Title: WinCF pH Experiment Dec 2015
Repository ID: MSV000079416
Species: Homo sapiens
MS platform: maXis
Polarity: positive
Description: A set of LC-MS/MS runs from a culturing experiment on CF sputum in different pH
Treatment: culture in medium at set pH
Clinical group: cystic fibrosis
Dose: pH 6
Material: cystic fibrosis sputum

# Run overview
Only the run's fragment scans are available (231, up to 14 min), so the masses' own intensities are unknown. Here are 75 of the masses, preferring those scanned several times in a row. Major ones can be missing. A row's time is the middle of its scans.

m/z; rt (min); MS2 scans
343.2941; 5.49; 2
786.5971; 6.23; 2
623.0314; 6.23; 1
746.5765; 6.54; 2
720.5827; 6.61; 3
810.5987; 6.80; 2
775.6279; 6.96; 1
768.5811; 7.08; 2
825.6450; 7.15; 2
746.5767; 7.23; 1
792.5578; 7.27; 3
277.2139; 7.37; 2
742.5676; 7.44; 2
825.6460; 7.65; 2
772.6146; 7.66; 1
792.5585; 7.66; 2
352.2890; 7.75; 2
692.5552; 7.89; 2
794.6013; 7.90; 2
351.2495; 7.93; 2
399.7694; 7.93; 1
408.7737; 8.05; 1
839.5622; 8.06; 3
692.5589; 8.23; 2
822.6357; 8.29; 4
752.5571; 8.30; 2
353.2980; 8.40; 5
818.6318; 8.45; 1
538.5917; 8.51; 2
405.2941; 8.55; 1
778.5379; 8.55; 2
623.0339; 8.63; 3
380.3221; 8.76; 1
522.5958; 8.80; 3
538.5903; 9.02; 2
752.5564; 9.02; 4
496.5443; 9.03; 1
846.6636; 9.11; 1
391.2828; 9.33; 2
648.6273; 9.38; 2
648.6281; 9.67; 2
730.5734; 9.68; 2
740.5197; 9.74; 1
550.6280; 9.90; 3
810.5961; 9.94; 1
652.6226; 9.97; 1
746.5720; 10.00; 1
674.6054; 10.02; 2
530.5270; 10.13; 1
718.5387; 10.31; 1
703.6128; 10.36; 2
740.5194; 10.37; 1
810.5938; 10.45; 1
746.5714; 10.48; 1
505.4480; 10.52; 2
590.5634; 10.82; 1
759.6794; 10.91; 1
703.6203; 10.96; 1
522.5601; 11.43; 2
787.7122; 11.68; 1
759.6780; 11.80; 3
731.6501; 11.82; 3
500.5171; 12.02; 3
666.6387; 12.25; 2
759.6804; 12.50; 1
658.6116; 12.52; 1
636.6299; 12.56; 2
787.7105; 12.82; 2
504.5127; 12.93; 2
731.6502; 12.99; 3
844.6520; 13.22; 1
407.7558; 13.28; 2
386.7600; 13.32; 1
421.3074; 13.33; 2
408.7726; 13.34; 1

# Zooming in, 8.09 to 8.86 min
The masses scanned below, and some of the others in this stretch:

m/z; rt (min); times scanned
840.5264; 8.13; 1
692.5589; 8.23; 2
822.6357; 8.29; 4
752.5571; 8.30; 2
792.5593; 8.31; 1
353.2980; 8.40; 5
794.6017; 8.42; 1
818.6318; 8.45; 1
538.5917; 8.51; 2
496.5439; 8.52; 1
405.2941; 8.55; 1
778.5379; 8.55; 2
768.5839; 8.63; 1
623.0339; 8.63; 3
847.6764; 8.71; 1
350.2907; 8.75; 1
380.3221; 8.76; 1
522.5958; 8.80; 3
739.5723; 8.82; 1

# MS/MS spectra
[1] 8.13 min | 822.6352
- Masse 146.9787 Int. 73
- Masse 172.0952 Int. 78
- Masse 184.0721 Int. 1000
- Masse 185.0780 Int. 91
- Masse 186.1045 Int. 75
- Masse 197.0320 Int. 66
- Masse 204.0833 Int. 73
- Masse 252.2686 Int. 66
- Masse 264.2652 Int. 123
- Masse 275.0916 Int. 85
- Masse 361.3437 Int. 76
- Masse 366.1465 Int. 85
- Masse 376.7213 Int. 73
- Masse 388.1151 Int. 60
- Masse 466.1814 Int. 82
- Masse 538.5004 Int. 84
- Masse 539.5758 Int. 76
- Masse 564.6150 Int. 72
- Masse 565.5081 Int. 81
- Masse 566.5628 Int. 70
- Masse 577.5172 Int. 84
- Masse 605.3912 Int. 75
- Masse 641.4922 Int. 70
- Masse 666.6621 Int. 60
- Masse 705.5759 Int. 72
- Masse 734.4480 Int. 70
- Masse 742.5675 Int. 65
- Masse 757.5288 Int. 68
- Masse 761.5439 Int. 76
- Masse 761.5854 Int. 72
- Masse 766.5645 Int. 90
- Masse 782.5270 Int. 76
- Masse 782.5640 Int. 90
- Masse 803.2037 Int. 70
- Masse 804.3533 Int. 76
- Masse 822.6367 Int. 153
Ion formula probably C48H89NO7P+. Confidence 0.64.
Peak formulas, by exact mass: 172.0952: C8H14NO3+ | 252.2686: C17H34N+ | 361.3437: C25H45O+ | 539.5758: C36H75O2+ | 566.5628: C40H72N+ | 577.5172: C37H69O4+ | 641.4922: C37H70O6P+ | 742.5675: C42H81NO7P+ | 761.5854: C46H82O6P+ | 822.6367: precursor

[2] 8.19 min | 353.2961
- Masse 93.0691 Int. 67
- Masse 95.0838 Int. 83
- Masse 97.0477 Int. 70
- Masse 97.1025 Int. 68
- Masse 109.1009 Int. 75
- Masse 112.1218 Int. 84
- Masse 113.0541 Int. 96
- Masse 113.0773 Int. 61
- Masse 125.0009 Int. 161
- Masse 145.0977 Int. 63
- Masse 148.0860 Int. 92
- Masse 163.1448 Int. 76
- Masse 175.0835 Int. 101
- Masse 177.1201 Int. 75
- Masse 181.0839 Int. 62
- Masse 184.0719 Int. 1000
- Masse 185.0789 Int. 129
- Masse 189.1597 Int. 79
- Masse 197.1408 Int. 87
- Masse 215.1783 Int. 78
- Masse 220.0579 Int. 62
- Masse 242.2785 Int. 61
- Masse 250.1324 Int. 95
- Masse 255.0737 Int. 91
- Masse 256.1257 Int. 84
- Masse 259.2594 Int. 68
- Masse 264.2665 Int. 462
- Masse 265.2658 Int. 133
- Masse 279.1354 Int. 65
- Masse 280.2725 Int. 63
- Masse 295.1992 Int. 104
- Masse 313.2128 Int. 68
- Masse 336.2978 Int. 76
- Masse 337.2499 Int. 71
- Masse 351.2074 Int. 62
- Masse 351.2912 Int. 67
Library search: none. No formula scored well. Low-mass fragments fit 109.1009 C8H13+, 93.0691 C7H9+.

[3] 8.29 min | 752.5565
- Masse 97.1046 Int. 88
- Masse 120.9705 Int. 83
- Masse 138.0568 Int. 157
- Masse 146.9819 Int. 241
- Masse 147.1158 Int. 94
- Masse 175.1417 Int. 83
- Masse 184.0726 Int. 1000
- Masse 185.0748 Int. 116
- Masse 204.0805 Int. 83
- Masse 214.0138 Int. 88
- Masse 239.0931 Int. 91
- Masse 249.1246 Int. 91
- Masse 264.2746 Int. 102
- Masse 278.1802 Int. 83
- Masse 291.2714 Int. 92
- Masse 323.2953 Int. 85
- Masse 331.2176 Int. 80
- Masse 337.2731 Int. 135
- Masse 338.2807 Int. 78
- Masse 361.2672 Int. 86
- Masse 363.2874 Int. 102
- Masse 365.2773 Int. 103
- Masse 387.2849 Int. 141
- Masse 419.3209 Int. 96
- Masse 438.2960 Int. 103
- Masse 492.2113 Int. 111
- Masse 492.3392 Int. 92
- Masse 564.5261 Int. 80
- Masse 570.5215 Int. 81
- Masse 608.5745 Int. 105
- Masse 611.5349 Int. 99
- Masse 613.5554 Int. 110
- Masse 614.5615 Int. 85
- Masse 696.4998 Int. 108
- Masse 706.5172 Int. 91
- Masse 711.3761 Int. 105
Ion formula probably C43H79NO7P+. Confidence 0.79. Class: Glycerophospholipids.
Peak formulas, by exact mass: 147.1158: C11H15+ | 204.0805: C15H10N+ | 249.1246: C11H22O4P+ | 323.2953: C21H39O2+ | 337.2731: C21H37O3+ | 363.2874: C23H39O3+ | 438.2960: C21H45NO6P+ | 570.5215: C38H68NO2+ | 608.5745: C42H74NO+ | 611.5349: C41H71O3+ | 613.5554: C41H73O3+ | 706.5172: C41H73NO6P+

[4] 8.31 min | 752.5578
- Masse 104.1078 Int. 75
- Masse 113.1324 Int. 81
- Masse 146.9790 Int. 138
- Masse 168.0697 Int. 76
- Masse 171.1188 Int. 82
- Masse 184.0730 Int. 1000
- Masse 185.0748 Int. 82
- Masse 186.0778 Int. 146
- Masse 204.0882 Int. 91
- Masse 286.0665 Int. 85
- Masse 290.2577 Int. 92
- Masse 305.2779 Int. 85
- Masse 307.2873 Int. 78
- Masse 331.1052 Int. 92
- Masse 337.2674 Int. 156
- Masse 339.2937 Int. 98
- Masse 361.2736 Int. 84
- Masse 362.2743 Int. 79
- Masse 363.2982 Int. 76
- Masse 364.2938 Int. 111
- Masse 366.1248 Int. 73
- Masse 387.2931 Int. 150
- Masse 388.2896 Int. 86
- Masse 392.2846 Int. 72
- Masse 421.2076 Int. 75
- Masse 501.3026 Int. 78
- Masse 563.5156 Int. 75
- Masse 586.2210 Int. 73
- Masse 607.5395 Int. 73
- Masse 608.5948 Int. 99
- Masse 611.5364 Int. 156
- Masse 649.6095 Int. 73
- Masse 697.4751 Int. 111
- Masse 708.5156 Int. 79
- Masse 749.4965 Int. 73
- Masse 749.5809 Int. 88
Ion formula probably C43H79NO7P+. Confidence 0.60.
Peak formulas, by exact mass: 113.1324: C8H17+ | 361.2736: C23H37O3+ | 364.2938: C19H43NO3P+ | 387.2931: C28H37N+• | 611.5364: C41H71O3+

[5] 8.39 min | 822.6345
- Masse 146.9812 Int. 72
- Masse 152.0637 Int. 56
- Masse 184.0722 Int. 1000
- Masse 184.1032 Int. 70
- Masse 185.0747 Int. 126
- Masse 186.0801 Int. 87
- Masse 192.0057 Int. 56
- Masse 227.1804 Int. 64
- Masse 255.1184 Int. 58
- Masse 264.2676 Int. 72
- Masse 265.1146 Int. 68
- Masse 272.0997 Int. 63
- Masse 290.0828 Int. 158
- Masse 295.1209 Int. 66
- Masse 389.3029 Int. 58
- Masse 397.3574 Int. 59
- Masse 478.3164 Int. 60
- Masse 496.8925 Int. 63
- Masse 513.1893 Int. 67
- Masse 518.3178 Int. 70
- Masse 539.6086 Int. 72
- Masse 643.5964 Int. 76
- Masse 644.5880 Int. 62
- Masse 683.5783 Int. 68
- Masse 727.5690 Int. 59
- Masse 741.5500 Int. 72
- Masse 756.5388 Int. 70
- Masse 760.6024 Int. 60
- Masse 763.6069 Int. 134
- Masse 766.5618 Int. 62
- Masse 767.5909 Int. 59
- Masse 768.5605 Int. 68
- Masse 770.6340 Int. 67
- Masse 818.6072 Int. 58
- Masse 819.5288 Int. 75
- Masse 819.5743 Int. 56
Probably PC O-40:5, C48H88NO7P, as [M+H]+. Confidence 0.87.
Peak formulas, by exact mass: 192.0057: C5H7NO5P+ | 264.2676: C18H34N+ | 389.3029: C25H41O3+ | 741.5500: C46H78O5P+ | 767.5909: C45H84O7P+

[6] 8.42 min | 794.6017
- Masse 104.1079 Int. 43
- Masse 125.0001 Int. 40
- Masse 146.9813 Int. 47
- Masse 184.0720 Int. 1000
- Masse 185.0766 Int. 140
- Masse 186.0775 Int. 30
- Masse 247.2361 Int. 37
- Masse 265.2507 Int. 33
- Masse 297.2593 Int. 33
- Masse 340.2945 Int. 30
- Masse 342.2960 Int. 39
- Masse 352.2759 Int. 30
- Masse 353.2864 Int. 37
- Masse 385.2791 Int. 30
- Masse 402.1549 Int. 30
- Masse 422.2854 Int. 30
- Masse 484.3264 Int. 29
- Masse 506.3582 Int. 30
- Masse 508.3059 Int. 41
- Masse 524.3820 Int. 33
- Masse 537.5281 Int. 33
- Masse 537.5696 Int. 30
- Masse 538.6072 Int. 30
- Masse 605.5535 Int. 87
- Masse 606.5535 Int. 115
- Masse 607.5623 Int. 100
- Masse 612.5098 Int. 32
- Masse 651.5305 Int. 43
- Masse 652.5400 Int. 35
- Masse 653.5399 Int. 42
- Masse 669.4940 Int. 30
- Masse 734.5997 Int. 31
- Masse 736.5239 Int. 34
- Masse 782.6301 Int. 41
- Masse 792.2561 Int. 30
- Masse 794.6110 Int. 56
Ion C46H85NO7P+, likely [M+H]+ of C46H84NO7P; structure open. Confidence 0.90. Class: Glycerophospholipids. A better scan would help confirm this.
Peak formulas, by exact mass: 606.5535: C35H77NO4P+ | 607.5623: C39H75O4+ | 794.6110: precursor

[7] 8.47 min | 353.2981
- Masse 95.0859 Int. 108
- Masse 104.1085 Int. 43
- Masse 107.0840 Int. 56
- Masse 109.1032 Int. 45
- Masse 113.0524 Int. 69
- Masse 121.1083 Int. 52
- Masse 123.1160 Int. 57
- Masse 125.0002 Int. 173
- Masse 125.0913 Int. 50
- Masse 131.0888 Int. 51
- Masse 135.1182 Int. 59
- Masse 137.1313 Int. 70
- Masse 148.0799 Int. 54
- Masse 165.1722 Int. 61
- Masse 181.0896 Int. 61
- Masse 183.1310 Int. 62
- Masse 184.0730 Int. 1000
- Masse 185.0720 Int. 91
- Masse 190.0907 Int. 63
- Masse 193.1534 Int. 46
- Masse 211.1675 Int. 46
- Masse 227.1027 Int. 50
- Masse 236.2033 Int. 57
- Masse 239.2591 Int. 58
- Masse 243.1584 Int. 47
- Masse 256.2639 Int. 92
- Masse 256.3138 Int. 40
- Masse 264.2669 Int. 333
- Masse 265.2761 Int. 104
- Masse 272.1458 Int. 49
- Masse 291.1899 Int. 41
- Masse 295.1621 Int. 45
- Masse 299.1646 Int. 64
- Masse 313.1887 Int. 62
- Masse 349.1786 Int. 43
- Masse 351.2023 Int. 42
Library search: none. No formula scored well. Low-mass fragments fit 137.1313 C10H17+, 123.1160 C9H15+, 95.0859 C7H11+.

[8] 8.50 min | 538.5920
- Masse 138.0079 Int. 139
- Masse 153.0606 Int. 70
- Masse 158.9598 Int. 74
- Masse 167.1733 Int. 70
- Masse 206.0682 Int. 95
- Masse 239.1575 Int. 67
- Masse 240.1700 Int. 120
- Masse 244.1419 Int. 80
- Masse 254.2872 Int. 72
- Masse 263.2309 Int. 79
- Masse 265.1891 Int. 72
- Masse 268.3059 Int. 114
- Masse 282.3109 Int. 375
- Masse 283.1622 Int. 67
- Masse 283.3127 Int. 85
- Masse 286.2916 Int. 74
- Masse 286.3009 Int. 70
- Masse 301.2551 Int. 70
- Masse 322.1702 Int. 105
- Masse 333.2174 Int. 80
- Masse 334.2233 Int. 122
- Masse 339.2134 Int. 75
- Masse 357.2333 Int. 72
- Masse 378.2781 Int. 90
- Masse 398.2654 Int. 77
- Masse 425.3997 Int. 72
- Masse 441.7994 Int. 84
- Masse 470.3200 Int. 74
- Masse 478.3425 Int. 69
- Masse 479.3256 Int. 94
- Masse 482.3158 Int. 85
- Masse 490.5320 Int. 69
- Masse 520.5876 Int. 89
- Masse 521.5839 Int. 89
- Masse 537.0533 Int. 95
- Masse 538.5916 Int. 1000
Ion formula probably C36H76NO+. A better scan would help confirm this.

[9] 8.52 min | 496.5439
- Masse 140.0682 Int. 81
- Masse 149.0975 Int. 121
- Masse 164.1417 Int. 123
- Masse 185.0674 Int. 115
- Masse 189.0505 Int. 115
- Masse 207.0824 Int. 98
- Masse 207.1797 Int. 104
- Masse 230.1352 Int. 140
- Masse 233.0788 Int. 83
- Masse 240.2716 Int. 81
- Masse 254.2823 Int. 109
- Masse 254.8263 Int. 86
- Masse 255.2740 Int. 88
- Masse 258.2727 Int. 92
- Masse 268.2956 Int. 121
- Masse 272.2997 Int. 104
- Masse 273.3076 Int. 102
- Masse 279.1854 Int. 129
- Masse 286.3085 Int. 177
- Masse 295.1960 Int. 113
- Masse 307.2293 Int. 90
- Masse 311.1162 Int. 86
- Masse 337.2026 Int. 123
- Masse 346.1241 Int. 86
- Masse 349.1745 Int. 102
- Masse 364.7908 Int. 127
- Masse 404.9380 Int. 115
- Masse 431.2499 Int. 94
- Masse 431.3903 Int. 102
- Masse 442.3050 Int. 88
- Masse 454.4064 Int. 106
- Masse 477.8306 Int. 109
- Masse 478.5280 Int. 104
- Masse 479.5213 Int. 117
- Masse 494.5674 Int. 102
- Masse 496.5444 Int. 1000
Ion formula probably C33H70NO+. Much of the strong signal is not assigned to this ion.

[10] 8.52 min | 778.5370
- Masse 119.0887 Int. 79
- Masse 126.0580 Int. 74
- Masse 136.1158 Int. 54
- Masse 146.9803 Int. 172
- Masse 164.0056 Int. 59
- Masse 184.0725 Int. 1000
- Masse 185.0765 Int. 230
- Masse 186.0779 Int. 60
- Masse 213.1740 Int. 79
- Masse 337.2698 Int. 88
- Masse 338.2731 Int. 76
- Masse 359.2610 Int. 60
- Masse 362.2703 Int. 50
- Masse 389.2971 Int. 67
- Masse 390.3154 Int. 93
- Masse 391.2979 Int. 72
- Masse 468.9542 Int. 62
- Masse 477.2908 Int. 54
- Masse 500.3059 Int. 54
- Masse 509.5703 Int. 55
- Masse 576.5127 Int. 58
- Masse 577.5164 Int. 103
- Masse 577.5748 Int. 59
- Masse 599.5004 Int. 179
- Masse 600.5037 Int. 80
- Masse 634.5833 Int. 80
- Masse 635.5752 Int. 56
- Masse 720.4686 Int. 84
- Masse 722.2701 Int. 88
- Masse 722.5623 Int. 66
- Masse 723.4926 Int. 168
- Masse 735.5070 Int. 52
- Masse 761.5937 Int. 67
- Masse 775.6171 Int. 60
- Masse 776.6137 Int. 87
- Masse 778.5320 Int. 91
Probably PC 36:6, C44H76NO8P, as [M+H]+. Confidence 0.76.
Peak formulas, by exact mass: 390.3154: C28H40N+ | 577.5164: C37H69O4+ | 599.5004: C39H67O4+ | 723.4926: C41H72O8P+ | 778.5320: precursor

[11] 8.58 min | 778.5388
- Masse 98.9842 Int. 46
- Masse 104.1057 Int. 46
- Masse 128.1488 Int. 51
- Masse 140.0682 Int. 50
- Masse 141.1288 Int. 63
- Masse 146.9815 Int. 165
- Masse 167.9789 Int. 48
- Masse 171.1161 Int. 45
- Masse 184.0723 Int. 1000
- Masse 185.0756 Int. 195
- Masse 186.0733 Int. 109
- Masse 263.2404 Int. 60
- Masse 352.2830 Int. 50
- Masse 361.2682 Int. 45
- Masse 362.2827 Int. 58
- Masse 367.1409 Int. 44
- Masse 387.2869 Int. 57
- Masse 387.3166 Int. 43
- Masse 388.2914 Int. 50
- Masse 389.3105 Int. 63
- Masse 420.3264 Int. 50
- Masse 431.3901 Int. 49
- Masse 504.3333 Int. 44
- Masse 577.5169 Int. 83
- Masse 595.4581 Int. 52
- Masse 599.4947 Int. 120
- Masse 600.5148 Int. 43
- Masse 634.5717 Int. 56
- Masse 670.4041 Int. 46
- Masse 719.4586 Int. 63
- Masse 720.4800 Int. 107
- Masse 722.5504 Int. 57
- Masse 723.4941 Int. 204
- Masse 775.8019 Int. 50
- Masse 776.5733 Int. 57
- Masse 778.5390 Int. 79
Tentatively the lipid PC 36:6 (C44H76NO8P, [M+H]+). A better scan would help confirm this. Confidence 0.67.
Peak formulas, by exact mass: 98.9842: H4O4P+ | 104.1057: C5H14NO+ | 171.1161: C13H15+ | 352.2830: C21H38NO3+ | 387.2869: C25H39O3+ | 420.3264: C29H42NO+ | 577.5169: C37H69O4+ | 719.4586: C41H68O8P+ | 723.4941: C41H72O8P+ | 778.5390: precursor

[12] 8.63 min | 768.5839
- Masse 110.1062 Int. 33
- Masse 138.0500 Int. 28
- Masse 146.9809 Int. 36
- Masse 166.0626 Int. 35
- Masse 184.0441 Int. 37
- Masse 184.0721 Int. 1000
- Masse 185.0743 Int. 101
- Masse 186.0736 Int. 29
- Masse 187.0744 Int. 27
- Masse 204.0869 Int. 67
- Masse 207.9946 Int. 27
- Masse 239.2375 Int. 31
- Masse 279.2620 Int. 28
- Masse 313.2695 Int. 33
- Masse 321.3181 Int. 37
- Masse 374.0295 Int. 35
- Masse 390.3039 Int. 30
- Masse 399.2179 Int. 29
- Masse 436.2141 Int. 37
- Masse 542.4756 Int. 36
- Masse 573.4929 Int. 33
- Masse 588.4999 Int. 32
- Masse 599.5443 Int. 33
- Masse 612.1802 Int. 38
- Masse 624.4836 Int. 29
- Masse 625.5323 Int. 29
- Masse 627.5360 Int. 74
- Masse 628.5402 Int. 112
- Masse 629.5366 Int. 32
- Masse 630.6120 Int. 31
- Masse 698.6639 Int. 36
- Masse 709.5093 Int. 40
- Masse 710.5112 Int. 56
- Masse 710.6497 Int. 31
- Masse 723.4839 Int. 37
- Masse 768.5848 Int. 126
Ion formula probably C44H83NO7P+. Confidence 0.77. Class: Glycerophospholipids.
Peak formulas, by exact mass: 627.5360: C41H71O4+ | 628.5402: C37H75NO4P+ | 709.5093: C41H74O7P+ | 710.5112: C40H73NO7P+ | 768.5848: precursor

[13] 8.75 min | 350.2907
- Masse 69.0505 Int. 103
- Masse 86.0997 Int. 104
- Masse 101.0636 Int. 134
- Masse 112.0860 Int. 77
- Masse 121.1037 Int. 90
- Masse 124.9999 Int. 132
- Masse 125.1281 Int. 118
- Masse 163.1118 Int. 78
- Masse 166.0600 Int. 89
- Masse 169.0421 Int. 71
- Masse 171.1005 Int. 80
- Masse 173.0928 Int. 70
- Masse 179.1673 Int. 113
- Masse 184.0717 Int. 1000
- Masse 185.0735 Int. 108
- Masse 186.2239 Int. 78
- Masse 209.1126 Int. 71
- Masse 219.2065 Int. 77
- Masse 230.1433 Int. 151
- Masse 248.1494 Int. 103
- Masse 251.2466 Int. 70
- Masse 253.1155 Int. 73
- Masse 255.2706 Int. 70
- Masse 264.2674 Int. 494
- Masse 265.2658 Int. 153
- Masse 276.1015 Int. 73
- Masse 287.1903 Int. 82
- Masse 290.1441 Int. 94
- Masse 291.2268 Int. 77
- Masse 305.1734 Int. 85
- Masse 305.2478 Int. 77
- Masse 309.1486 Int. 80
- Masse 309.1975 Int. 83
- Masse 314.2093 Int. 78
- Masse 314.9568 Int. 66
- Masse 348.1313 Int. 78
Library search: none. No formula scored well. Low-mass fragments fit 112.0860 C5H10N3+.

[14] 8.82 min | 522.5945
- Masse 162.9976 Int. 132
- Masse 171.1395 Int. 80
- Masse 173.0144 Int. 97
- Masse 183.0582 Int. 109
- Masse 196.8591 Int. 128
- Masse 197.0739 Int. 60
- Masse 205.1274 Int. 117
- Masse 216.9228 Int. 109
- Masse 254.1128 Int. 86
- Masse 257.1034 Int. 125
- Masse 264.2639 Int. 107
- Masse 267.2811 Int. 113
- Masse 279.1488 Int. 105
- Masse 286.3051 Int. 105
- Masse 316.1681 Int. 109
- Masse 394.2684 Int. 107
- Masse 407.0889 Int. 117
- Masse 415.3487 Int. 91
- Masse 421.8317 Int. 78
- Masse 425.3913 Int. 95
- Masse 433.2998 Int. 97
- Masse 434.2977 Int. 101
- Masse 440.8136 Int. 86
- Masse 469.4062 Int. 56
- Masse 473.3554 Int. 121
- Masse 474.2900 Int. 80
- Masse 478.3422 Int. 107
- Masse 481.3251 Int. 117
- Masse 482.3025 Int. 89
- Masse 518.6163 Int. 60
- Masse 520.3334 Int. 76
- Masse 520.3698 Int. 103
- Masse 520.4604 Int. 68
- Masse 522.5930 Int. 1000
Ion formula probably C36H76N+. Much of the strong signal is not assigned to this ion.

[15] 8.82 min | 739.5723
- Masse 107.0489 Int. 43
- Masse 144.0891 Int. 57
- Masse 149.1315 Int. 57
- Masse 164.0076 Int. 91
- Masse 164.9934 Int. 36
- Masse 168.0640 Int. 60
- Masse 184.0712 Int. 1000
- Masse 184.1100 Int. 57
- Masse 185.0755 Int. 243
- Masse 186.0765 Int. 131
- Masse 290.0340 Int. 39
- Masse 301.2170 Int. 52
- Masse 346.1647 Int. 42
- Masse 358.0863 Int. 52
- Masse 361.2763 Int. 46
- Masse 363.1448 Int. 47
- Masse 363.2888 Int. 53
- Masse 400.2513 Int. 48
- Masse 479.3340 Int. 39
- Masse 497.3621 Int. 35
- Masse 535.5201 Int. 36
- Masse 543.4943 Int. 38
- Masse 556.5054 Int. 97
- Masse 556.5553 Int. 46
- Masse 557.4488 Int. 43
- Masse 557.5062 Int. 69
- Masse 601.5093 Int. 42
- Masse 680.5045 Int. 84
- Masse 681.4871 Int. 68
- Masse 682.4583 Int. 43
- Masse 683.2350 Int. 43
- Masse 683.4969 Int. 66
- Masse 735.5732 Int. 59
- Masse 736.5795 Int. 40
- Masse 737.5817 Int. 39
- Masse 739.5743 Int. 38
Ion formula probably C42H80N2O6P+.

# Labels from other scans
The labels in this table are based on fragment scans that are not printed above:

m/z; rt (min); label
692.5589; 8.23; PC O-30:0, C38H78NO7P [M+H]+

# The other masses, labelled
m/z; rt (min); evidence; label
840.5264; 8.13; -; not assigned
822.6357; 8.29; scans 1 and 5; likely PC O-40:5, C48H88NO7P [M+H]+
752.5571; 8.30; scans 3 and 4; tentatively C43H79NO7P+
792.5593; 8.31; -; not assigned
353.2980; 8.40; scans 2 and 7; not assigned
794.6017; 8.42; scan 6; probably C46H84NO7P [M+H]+
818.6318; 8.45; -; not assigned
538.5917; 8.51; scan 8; tentatively C36H76NO+
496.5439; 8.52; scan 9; tentatively C33H70NO+ (the spectrum may be mixed)
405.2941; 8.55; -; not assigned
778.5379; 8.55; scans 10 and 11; likely PC 36:6, C44H76NO8P [M+H]+
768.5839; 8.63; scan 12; tentatively C44H83NO7P+
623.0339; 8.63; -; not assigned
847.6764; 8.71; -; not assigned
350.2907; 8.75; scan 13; not assigned
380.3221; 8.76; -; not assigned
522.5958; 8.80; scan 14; tentatively C36H76N+ (the spectrum may be mixed)
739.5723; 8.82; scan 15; tentatively C42H80N2O6P+